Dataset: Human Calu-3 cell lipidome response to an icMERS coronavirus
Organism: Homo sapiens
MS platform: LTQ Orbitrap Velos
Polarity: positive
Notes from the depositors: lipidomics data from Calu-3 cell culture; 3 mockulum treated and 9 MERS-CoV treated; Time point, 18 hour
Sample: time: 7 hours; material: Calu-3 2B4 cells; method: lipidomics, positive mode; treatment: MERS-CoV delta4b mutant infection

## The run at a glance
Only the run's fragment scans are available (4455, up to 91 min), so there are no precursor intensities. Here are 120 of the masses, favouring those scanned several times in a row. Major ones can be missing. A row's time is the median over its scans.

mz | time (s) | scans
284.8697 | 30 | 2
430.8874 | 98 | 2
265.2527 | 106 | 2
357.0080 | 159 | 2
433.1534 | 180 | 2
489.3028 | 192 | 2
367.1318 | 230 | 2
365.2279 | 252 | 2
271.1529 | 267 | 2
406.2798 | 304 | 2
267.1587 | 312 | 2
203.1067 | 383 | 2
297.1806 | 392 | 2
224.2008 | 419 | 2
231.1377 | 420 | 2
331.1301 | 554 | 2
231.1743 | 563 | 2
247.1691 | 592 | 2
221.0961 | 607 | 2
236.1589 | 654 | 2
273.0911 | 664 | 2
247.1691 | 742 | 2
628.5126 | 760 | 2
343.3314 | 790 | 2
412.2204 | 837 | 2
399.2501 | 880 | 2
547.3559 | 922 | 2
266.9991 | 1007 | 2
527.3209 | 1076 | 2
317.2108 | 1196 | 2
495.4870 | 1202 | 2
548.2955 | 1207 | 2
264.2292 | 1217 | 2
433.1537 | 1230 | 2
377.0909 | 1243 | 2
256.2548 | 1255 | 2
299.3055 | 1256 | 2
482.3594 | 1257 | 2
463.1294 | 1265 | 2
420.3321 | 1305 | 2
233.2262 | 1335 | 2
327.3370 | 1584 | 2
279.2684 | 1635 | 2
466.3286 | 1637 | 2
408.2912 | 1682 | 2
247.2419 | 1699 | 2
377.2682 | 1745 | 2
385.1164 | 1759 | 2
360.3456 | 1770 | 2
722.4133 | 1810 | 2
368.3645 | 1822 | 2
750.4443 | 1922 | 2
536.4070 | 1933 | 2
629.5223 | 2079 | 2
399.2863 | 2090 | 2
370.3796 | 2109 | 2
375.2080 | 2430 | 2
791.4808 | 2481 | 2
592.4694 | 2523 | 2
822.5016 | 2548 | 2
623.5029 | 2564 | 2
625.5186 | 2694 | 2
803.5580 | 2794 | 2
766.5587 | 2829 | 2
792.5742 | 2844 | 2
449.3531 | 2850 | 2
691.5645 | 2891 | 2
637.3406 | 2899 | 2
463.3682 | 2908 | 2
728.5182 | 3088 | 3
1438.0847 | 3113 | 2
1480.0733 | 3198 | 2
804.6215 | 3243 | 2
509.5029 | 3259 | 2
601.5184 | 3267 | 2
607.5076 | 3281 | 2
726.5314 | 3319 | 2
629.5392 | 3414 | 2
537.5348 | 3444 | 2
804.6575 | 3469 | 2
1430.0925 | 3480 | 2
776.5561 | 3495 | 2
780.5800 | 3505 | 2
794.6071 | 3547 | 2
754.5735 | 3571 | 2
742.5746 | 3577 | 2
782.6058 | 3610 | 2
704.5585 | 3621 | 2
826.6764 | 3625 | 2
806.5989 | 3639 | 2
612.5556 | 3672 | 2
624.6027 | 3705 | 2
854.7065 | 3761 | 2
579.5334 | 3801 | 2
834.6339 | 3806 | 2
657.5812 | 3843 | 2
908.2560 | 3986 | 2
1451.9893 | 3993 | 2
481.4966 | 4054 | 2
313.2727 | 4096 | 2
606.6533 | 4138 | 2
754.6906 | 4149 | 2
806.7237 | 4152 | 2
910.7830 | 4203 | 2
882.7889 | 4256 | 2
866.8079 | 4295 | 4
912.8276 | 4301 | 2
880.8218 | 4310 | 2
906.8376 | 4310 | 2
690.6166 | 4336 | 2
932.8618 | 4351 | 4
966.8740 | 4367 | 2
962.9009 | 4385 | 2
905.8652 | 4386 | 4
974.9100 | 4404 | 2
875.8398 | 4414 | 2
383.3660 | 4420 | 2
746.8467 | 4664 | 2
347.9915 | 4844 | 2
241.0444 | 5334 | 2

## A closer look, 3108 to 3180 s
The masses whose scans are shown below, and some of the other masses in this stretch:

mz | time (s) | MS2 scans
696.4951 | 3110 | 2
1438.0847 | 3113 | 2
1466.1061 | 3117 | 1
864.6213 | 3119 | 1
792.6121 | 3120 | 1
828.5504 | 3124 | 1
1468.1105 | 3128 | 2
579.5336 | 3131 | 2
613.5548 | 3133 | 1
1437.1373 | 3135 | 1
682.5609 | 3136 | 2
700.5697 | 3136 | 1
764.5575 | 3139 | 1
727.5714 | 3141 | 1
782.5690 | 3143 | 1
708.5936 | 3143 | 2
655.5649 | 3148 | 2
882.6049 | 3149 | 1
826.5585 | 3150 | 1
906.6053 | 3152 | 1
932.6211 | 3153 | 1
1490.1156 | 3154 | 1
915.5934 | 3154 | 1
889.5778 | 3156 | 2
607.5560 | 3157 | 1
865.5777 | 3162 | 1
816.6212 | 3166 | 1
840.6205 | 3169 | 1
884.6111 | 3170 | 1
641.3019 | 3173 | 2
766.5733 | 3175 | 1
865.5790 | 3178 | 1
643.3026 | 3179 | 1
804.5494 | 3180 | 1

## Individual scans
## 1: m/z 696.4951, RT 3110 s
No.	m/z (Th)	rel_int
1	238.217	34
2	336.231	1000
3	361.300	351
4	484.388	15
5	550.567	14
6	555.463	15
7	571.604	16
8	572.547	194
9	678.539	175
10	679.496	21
Ion formula probably C39H71NO7P+. Confidence 0.64.
Peaks:
  m/z 336.231 C23H30NO+

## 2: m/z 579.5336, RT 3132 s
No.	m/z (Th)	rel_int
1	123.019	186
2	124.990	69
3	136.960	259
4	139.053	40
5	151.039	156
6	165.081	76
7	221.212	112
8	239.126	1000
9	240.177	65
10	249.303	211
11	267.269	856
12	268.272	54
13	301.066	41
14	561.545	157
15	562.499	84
The ion is C37H71O4+. A better scan would help confirm this.

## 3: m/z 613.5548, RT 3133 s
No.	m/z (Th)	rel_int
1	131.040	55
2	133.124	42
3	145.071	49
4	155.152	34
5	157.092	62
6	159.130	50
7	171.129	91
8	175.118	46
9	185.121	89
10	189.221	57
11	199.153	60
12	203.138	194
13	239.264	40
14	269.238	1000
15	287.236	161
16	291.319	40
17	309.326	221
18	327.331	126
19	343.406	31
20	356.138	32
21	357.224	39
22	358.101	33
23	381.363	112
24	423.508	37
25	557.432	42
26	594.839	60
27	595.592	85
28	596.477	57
Ion formula probably C41H73O3+. A better scan would help confirm this. Some main peaks are unassigned, so the spectrum may be mixed.

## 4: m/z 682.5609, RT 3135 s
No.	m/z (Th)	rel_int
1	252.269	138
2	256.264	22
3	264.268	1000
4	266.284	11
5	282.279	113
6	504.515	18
Probably HexCer 34:1;O2, C40H77NO8, as [M+H-H2O]+. Confidence 0.81.
Peaks:
  m/z 282.279 C18H36NO+
  m/z 264.268 C18H34N+
  m/z 252.269 C17H34N+

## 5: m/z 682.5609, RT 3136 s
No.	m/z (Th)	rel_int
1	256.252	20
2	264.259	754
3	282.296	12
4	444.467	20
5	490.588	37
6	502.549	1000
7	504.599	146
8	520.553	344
Ion formula probably C40H76NO7+.

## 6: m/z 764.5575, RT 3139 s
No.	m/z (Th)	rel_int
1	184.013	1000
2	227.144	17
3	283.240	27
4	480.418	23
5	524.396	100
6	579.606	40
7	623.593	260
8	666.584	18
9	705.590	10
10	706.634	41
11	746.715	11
A weak lead: PC 36:4, C44H80NO8P, [M+H-H2O]+. Confidence 0.58.

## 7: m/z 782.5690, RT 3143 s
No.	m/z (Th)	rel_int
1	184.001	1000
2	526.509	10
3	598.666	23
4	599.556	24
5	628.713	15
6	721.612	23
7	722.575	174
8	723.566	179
Probably PC 36:4, C44H80NO8P, as [M+H]+. Confidence 0.83.
Peaks:
  m/z 723.566 C43H80O6P+ loss of CHNO2
  m/z 184.001 C3H7NO6P+

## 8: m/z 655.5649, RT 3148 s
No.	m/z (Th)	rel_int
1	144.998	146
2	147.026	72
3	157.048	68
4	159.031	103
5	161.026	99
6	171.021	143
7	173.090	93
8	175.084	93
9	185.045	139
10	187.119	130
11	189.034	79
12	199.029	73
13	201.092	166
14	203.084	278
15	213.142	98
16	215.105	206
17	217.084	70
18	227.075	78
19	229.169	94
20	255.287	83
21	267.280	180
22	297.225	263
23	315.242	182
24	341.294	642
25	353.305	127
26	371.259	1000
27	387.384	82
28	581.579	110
The ion is C43H75O4+. A better scan would help confirm this.

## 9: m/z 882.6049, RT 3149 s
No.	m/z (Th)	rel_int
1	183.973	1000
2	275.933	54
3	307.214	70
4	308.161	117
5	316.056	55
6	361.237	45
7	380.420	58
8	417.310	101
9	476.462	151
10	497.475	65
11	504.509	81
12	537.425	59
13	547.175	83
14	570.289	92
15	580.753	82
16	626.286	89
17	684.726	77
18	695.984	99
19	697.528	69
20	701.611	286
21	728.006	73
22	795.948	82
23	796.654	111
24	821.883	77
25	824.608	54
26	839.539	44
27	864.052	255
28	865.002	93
Ion formula probably C45H89NO13P+. This ion alone may not settle the call. Confidence 0.58.
Peaks:
  m/z 361.237 C22H33O4+
  m/z 308.161 C13H27NO5P+

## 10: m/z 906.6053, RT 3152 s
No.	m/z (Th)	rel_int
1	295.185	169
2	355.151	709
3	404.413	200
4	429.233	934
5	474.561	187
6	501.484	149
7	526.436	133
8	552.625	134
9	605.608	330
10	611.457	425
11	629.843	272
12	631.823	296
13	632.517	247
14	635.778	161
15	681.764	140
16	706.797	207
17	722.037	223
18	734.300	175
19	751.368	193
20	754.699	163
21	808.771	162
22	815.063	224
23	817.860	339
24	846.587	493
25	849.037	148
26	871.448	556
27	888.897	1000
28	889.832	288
Ion formula probably C47H89NO13P+. Some main peaks are unassigned, so the spectrum may be mixed.

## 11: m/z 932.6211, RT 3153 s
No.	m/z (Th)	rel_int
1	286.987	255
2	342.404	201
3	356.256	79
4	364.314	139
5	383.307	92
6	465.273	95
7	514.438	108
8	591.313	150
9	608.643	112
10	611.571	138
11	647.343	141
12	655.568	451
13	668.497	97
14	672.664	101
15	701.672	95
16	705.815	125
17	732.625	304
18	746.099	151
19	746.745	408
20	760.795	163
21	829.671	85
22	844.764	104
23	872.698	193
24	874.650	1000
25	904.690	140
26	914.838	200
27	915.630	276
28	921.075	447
Ion formula probably C49H91NO13P+. Some main peaks are unassigned, so the spectrum may be mixed.

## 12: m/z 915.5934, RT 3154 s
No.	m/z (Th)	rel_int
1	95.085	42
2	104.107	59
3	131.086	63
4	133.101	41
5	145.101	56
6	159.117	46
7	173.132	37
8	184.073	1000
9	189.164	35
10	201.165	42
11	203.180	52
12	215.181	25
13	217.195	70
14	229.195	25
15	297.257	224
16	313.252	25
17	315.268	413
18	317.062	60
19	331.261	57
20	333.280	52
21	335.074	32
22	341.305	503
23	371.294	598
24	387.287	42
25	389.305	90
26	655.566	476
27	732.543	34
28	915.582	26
Low-mass fragments fit 145.101 C11H13+, 131.086 C10H11+, 104.107 C5H14NO+.

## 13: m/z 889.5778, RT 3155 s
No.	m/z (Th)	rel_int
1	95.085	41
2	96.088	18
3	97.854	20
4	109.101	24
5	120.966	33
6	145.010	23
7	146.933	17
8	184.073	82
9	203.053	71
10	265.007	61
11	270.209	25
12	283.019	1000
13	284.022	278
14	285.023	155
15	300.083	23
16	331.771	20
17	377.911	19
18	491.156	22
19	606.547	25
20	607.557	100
Ion formula probably C47H86O13P+. This ion alone may not settle the call.

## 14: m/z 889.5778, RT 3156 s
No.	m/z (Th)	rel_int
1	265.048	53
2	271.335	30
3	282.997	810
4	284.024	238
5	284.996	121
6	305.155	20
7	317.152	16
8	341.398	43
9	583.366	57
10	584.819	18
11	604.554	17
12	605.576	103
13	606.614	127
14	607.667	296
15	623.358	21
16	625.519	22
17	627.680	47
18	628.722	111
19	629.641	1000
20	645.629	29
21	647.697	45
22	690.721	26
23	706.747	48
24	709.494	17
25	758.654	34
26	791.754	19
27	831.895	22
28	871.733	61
Ion formula probably C47H86O13P+. This ion alone may not settle the call. Some main peaks are unassigned, so the spectrum may be mixed.

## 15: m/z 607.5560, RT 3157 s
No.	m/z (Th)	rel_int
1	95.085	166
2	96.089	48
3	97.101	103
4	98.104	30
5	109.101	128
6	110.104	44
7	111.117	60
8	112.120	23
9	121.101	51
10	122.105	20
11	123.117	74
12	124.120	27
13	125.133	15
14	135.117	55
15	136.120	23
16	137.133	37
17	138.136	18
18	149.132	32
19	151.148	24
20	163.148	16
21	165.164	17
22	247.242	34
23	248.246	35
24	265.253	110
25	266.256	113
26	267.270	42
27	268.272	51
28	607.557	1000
Ion formula probably C39H73O4+. The selected precursor is its M+2 isotope peak. Confidence 0.84.

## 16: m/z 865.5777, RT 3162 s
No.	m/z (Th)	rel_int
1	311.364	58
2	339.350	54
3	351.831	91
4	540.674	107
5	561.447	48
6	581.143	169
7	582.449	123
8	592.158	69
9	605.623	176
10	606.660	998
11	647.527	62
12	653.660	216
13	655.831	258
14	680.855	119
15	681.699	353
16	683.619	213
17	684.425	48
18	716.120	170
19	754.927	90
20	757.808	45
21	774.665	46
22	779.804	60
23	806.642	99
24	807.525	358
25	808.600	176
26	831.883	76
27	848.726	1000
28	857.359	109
Ion formula probably C45H86O13P+. This ion alone may not settle the call. Some main peaks are unassigned, so the spectrum may be mixed.

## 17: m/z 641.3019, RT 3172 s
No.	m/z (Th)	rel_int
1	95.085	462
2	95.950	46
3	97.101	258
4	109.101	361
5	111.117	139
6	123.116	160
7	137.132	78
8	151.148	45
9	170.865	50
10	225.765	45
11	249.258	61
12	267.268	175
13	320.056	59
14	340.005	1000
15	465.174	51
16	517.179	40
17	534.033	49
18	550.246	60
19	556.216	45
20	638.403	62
Low-mass fragments fit 137.132 C10H17+, 123.116 C9H15+, 111.117 C8H15+, 109.101 C8H13+, 97.101 C7H13+, 95.085 C7H11+.

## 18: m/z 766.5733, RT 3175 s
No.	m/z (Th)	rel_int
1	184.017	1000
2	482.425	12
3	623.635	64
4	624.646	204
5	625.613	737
Ion formula probably C44H81NO7P+.

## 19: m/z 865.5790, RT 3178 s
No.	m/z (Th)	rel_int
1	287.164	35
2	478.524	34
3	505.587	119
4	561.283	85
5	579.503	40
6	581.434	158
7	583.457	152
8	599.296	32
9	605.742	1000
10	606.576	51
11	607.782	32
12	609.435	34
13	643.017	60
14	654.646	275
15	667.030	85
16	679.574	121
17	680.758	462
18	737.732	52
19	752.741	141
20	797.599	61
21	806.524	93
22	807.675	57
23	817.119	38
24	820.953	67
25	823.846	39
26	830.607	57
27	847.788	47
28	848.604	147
Ion formula probably C45H86O13P+. This ion alone may not settle the call. Some main peaks are unassigned, so the spectrum may be mixed.

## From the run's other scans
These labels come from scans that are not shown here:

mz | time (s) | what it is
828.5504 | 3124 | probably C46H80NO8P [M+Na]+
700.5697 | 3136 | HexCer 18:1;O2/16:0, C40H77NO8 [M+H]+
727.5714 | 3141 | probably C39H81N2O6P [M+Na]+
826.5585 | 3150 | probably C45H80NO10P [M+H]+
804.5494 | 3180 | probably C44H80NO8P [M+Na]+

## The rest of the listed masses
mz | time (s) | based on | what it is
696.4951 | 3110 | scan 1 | tentatively C39H71NO7P+
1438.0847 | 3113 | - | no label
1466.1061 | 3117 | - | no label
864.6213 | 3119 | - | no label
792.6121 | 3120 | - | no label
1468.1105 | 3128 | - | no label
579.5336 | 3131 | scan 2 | probably C37H71O4+
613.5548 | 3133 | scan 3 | tentatively C41H73O3+ (the spectrum may be mixed)
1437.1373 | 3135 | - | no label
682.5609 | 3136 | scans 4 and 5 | likely HexCer 34:1;O2, C40H77NO8 [M+H-H2O]+
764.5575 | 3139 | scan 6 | tentatively PC 36:4, C44H80NO8P [M+H-H2O]+
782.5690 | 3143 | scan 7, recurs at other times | likely PC 36:4, C44H80NO8P [M+H]+ (perhaps background, or a peak's tail)
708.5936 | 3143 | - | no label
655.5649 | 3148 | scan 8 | probably C43H75O4+
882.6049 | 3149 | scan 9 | tentatively C45H89NO13P+
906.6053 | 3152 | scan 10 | tentatively C47H89NO13P+ (the spectrum may be mixed)
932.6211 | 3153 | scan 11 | tentatively C49H91NO13P+ (the spectrum may be mixed)
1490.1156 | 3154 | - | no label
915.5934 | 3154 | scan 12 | no label
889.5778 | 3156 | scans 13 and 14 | tentatively C47H86O13P+
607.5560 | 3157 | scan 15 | perhaps an isotope peak of C39H73O4+
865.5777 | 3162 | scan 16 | tentatively C45H86O13P+ (the spectrum may be mixed)
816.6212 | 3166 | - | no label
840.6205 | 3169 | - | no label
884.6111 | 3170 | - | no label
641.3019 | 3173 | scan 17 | no label
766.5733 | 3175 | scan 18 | tentatively C44H81NO7P+
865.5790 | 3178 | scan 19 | tentatively C45H86O13P+ (the spectrum may be mixed)
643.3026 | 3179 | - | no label